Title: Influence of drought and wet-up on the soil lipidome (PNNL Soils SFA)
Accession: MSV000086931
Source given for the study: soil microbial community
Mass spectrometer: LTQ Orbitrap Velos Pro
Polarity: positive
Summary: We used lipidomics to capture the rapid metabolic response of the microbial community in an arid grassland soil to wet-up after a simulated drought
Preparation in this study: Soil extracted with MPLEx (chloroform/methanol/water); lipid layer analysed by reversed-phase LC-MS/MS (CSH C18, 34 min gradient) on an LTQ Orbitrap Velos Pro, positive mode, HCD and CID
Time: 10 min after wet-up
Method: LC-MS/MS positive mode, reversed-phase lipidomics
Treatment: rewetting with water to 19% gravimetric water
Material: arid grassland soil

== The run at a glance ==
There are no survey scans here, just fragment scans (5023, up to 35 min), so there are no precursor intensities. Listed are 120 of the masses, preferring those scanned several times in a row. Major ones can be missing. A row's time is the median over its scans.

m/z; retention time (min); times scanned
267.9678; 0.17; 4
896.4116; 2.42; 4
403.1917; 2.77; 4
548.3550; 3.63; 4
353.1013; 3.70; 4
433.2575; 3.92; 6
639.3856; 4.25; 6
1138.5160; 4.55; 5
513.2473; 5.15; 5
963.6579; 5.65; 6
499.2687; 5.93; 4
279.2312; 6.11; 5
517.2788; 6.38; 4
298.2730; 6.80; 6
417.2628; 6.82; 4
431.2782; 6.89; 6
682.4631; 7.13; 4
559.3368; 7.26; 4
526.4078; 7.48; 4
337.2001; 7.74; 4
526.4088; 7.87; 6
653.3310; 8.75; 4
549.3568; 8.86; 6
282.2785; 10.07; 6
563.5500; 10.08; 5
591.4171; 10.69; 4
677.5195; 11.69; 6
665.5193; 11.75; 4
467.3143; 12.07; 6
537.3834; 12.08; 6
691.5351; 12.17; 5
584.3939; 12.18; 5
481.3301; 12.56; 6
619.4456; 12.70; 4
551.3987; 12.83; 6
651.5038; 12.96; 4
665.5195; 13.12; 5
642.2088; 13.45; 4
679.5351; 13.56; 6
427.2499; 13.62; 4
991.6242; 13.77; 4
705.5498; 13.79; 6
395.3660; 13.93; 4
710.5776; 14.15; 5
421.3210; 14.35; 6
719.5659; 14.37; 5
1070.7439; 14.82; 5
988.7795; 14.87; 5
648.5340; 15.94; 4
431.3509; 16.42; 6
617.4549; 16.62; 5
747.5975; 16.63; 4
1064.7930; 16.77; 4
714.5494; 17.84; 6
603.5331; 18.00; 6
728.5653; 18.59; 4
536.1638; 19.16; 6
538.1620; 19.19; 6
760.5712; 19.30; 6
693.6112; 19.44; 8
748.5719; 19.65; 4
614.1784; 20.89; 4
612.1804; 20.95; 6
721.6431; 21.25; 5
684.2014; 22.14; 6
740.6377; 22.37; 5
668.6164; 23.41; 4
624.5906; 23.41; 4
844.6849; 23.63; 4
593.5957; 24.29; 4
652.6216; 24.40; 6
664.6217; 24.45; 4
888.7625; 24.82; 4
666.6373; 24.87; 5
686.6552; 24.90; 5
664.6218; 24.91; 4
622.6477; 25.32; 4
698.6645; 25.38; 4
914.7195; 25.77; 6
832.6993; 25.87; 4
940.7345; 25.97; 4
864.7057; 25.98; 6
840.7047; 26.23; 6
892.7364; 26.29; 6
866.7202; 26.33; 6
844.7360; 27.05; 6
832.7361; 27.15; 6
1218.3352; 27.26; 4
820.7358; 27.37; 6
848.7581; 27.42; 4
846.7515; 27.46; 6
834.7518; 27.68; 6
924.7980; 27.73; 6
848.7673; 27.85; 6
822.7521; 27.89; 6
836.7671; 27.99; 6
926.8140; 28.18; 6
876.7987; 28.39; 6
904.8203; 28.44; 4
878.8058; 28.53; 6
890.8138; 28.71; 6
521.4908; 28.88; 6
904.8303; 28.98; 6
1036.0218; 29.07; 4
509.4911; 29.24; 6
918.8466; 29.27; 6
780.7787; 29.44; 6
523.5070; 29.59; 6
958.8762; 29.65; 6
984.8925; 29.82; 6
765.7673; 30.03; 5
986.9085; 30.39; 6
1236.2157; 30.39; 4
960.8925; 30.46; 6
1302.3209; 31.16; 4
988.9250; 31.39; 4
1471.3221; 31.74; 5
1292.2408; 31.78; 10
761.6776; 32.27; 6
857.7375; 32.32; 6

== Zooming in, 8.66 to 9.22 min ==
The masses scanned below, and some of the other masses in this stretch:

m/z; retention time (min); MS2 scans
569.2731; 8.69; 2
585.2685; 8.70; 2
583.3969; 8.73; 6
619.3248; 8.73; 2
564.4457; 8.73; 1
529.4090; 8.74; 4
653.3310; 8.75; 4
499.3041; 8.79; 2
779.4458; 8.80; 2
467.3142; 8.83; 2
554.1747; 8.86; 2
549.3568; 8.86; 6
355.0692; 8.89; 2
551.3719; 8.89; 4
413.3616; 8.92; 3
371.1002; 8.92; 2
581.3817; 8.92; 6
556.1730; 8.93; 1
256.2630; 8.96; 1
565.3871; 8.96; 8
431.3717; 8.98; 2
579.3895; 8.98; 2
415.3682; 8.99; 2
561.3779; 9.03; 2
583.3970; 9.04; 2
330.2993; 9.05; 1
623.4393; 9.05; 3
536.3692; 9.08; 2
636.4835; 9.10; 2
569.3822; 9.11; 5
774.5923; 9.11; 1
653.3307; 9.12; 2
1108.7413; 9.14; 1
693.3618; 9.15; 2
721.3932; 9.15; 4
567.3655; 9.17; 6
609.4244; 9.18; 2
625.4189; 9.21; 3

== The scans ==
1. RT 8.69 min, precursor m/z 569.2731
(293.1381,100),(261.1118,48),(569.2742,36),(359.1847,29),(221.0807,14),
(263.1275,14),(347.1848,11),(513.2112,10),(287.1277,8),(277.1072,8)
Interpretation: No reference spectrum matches. Formula candidates: C32H41O9+, score 0.77. The first would be C32H40O9 as [M+H]+. Under C32H41O9+: peaks explained: 513.2112 C28H33O9+, 359.1847 C21H27O5+, 347.1848 C20H27O5+, 293.1381 C16H21O5+, 287.1277 C17H19O4+, 277.1072 C15H17O5+, 263.1275 C15H19O4+, 261.1118 C15H17O4+, 221.0807 C12H13O4+.

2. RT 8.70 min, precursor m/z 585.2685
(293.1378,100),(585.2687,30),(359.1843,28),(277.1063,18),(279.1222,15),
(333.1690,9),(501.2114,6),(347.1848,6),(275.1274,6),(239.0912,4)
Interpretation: The ion at 293.1378 would be the monomer if this is a proton-bound dimer. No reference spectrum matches. Formula candidates: C32H41O10+, score 0.87. The first would be C32H40O10 as [M+H]+. Under C32H41O10+: assigned product ions: 501.2114 C27H33O9+, 359.1843 C21H27O5+, 347.1848 C20H27O5+, 333.1690 C19H25O5+, 293.1378 C16H21O5+, 279.1222 C15H19O5+, 277.1063 C15H17O5+, 275.1274 C16H19O4+, 239.0912 C12H15O5+.

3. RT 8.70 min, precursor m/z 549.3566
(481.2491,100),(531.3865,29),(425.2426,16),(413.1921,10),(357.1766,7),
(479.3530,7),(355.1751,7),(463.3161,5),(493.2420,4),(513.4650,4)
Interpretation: Ion formula probably C36H45N4O+. A better scan would help confirm this. Some main peaks are unassigned, so the spectrum may be mixed.

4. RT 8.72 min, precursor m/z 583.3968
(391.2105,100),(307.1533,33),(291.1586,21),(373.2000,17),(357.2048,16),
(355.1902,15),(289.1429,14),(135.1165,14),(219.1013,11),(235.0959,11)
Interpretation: Ion C36H55O6+, likely [M+H]+ of C36H54O6; structure open.
Peaks: 135.1165 C10H15+; 219.1013 C13H15O3+; 235.0959 C13H15O4+; 289.1429 C17H21O4+; 291.1586 C17H23O4+; 307.1533 C17H23O5+; 355.1902 C22H27O4+; 357.2048 C22H29O4+; 373.2000 C22H29O5+; 391.2105 C22H31O6+

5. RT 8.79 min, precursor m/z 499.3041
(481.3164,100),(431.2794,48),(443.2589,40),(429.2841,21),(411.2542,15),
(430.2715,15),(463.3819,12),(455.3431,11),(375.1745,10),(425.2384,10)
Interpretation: Ion formula probably C30H43O6+. A better scan would help confirm this. Some main peaks are unassigned, so the spectrum may be mixed.

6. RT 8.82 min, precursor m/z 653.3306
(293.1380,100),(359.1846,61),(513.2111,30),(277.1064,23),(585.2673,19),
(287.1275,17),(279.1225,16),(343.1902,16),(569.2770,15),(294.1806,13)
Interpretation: Ion formula probably C33H50N4NaO6S+. A better scan would help confirm this.
Peaks: 513.2111 C24H34N4NaO5S+; 585.2673 C28H42N4NaO6S+ (loss of C5H8)
Candidates for C33H50N4O6S [M+Na]+, with the chance of each: Remikiren, CC(C)(C)S(=O)(=O)CC(Cc1ccccc1)C(=O)NC(Cc1cnc[nH]1)C(=O)NC(CC1CCCCC1)C(O)C(O)C1CC1 29%; not listed 71%

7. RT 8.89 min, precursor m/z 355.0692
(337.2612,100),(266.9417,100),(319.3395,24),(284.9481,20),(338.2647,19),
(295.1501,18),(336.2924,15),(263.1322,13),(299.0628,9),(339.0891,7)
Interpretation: Likely siloxane background ion. A better scan would help confirm this.

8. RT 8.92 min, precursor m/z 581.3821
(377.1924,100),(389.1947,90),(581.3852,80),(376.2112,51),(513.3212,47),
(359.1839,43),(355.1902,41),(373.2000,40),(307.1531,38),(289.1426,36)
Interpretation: Ion formula probably C36H53O6+.
Peaks: 289.1426 C17H21O4+; 307.1531 C17H23O5+; 355.1902 C22H27O4+; 359.1839 C21H27O5+; 373.2000 C22H29O5+; 389.1947 C22H29O6+; 513.3212 C31H45O6+ (loss of C5H8); 581.3852 precursor

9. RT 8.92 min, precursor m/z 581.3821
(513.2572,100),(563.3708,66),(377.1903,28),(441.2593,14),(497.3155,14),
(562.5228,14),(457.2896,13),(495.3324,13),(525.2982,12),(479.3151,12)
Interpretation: Ion formula probably C36H53O6+. A better scan would help confirm this. Some main peaks are unassigned, so the spectrum may be mixed.

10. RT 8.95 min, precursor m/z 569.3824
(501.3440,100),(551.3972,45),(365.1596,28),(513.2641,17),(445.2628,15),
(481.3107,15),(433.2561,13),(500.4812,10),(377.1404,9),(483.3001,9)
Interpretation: The ion is C35H53O6+. A better scan would help confirm this. Some main peaks are unassigned, so the spectrum may be mixed.

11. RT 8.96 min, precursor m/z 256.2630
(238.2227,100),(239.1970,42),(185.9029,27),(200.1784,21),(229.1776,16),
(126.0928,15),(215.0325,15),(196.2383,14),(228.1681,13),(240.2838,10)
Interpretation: Ion formula probably C16H34NO+. Some main peaks are unassigned, so the spectrum may be mixed.

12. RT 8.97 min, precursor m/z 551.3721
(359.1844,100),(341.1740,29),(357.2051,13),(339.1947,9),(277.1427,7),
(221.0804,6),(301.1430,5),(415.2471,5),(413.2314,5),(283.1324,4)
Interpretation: Ion C35H51O5+, likely [M+H]+ of C35H50O5; structure open. Class: Prenol lipids.
Peaks: 221.0804 C12H13O4+; 277.1427 C16H21O4+; 283.1324 C18H19O3+; 301.1430 C18H21O4+; 339.1947 C22H27O3+; 341.1740 C21H25O4+; 357.2051 C22H29O4+; 359.1844 C21H27O5+; 413.2314 C25H33O5+; 415.2471 C25H35O5+

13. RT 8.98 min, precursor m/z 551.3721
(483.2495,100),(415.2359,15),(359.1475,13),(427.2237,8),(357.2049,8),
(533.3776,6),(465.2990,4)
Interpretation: Ion formula probably C35H51O5+. A better scan would help confirm this. Some main peaks are unassigned, so the spectrum may be mixed.

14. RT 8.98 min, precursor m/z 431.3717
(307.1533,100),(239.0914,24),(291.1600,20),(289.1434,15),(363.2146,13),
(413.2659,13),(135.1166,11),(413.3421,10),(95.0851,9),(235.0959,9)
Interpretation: Ion formula probably C25H51O5+. Another ion of the same compound would help confirm this. Some main peaks are unassigned, so the spectrum may be mixed.

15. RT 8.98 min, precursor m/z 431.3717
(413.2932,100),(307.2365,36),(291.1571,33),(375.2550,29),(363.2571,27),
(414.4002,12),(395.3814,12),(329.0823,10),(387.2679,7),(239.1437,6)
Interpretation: Ion formula probably C25H51O5+. Another ion of the same compound would help confirm this. Some main peaks are unassigned, so the spectrum may be mixed.

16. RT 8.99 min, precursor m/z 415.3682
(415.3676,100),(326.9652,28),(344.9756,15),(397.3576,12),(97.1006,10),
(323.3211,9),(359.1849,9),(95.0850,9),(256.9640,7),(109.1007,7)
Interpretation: Ion formula probably C25H49O4+. The selected precursor is its M+2 isotope peak.

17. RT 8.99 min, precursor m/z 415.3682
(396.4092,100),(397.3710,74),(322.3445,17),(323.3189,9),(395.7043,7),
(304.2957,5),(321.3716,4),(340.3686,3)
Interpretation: Ion formula probably C25H49O4+. The selected precursor is its M+2 isotope peak.

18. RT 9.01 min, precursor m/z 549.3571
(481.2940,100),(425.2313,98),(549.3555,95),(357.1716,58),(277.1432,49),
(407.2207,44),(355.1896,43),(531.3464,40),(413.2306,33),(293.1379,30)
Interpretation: Ion formula probably C36H45N4O+. A better scan would help confirm this.
Peaks: 277.1432 C17H17N4+; 293.1379 C17H17N4O+; 355.1896 C23H23N4+; 357.1716 C22H21N4O+; 407.2207 C27H27N4+; 413.2306 C26H29N4O+; 425.2313 C27H29N4O+; 481.2940 C31H37N4O+ (loss of C5H8); 531.3464 C36H43N4+ (loss of H2O); 549.3555 precursor

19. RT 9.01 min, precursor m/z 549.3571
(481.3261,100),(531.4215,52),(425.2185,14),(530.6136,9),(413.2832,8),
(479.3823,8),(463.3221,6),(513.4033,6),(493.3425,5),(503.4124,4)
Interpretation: Ion formula probably C36H45N4O+. A better scan would help confirm this.

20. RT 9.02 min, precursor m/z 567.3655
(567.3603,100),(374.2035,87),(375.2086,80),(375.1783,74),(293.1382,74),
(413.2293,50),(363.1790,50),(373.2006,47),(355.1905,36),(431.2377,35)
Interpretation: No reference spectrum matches. Formula: undetermined.

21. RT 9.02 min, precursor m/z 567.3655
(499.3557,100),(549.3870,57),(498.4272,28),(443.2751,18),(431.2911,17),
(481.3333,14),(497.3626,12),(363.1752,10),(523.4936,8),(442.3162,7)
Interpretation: Ion formula probably C35H51O6+. A better scan would help confirm this.

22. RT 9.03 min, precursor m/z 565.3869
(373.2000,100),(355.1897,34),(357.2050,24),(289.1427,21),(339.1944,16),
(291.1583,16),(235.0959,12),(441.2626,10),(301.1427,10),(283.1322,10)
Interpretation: Ion formula probably C36H53O5+. Class: Prenol lipids.
Peaks: 235.0959 C13H15O4+; 283.1322 C18H19O3+; 289.1427 C17H21O4+; 291.1583 C17H23O4+; 301.1427 C18H21O4+; 339.1944 C22H27O3+; 355.1897 C22H27O4+; 357.2050 C22H29O4+; 373.2000 C22H29O5+; 441.2626 C27H37O5+

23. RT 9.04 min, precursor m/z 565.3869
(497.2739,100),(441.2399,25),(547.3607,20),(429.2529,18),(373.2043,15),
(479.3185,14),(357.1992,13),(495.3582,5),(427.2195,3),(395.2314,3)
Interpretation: Ion formula probably C36H53O5+. A better scan would help confirm this. Some main peaks are unassigned, so the spectrum may be mixed.

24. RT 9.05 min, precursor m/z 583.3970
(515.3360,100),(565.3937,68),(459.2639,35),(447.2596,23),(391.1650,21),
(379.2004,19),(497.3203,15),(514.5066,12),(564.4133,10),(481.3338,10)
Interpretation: Ion formula probably C36H55O6+.

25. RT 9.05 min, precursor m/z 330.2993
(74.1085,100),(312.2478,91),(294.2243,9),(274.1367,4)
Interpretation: Ion formula probably C19H40NO3+. Some main peaks are unassigned, so the spectrum may be mixed.

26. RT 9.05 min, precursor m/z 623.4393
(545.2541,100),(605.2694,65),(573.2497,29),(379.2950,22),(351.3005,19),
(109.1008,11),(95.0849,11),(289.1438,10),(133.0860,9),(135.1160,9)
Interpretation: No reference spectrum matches. Formula: undetermined. Low-mass fragments fit 135.1160 C10H15+, 133.0860 C6H13O3+, 109.1008 C8H13+, 95.0849 C7H11+.

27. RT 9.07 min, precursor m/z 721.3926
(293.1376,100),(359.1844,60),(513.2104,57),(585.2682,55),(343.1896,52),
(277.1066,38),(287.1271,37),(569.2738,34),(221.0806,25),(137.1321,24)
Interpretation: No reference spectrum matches. Formula candidates: C42H57O10+, score 0.73. The first would be C42H56O10 as [M+H]+. Under C42H57O10+: peaks explained: 585.2682 C32H41O10+, 569.2738 C32H41O9+, 513.2104 C28H33O9+, 359.1844 C21H27O5+, 343.1896 C21H27O4+, 293.1376 C16H21O5+, 287.1271 C17H19O4+, 277.1066 C15H17O5+, 221.0806 C12H13O4+, 137.1321 C10H17+.

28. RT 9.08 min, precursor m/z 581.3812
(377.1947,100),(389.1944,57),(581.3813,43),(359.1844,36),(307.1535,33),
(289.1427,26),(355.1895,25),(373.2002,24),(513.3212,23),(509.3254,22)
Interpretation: Ion formula probably C36H53O6+.
Peaks: 289.1427 C17H21O4+; 307.1535 C17H23O5+; 355.1895 C22H27O4+; 359.1844 C21H27O5+; 373.2002 C22H29O5+; 377.1947 C21H29O6+; 389.1944 C22H29O6+; 509.3254 C32H45O5+ (loss of C4H8O); 513.3212 C31H45O6+ (loss of C5H8); 581.3813 precursor

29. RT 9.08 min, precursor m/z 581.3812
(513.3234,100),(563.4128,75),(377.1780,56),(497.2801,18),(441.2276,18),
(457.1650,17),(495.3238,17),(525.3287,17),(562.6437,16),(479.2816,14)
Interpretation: Ion formula probably C36H53O6+. A better scan would help confirm this. Some main peaks are unassigned, so the spectrum may be mixed.

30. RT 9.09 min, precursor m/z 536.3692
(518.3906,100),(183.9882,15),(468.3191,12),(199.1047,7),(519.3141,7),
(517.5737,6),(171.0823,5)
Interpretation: The ion is C27H55NO7P+. A better scan would help confirm this. Some main peaks are unassigned, so the spectrum may be mixed.

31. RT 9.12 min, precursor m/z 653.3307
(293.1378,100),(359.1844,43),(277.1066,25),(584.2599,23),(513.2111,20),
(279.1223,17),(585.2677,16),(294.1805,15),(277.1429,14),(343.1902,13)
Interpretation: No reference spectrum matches. Formula candidates: C38H45N4O6+, score 0.15. Mass differences fit C5H8 to 585.2677.

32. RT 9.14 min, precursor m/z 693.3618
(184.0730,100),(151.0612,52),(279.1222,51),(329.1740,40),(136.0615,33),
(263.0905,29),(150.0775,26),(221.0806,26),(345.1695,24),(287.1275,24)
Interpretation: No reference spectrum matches. Formula: undetermined. Low-mass fragments fit 151.0612 C6H7N4O+, 136.0615 C5H6N5+.

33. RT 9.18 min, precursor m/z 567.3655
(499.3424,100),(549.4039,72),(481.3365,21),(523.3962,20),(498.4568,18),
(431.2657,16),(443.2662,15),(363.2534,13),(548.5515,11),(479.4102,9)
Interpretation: Ion formula probably C35H51O6+. A better scan would help confirm this. Some main peaks are unassigned, so the spectrum may be mixed.

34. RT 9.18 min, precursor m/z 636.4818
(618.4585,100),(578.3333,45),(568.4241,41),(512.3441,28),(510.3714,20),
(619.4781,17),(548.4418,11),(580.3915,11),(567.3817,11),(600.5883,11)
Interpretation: Ion formula probably C37H66NO7+. A better scan would help confirm this.

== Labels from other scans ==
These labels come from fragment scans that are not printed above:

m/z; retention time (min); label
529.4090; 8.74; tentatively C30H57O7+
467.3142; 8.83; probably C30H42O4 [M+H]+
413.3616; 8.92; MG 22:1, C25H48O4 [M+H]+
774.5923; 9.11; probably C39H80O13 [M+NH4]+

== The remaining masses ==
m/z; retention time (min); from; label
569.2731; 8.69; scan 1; unlabelled
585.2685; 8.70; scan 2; unlabelled
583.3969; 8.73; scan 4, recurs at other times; probably C36H54O6 [M+H]+ (perhaps background, or a peak's tail)
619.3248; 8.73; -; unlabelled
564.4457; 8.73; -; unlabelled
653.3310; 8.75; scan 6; tentatively C33H50N4NaO6S+
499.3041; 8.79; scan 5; tentatively C30H43O6+ (the spectrum may be mixed)
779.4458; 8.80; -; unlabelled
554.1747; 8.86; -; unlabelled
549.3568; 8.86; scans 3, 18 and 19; tentatively C36H45N4O+ (the spectrum may be mixed)
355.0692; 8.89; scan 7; probably a siloxane background ion
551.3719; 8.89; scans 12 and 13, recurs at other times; probably C35H50O5 [M+H]+ (perhaps background, or a peak's tail)
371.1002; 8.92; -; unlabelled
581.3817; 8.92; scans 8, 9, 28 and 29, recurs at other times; tentatively C36H53O6+ (perhaps background, or a peak's tail)
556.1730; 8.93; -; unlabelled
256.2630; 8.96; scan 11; tentatively C16H34NO+ (the spectrum may be mixed)
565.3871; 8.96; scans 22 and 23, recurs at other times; tentatively C36H53O5+ (perhaps background, or a peak's tail)
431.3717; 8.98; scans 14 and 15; tentatively C25H51O5+ (the spectrum may be mixed)
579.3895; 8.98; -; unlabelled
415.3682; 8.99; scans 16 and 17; perhaps an isotope peak of C25H49O4+
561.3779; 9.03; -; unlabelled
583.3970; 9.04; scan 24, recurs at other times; tentatively C36H55O6+ (perhaps background, or a peak's tail)
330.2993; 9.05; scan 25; tentatively C19H40NO3+ (the spectrum may be mixed)
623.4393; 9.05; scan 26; unlabelled
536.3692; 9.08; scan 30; probably C27H55NO7P+ (the spectrum may be mixed)
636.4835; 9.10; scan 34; tentatively C37H66NO7+
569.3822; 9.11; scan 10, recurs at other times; probably C35H53O6+ (the spectrum may be mixed) (perhaps background, or a peak's tail)
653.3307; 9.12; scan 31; unlabelled
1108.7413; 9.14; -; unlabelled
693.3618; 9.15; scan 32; unlabelled
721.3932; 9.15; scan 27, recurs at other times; unlabelled (perhaps background, or a peak's tail)
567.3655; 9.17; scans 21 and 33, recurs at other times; tentatively C35H51O6+ (perhaps background, or a peak's tail)
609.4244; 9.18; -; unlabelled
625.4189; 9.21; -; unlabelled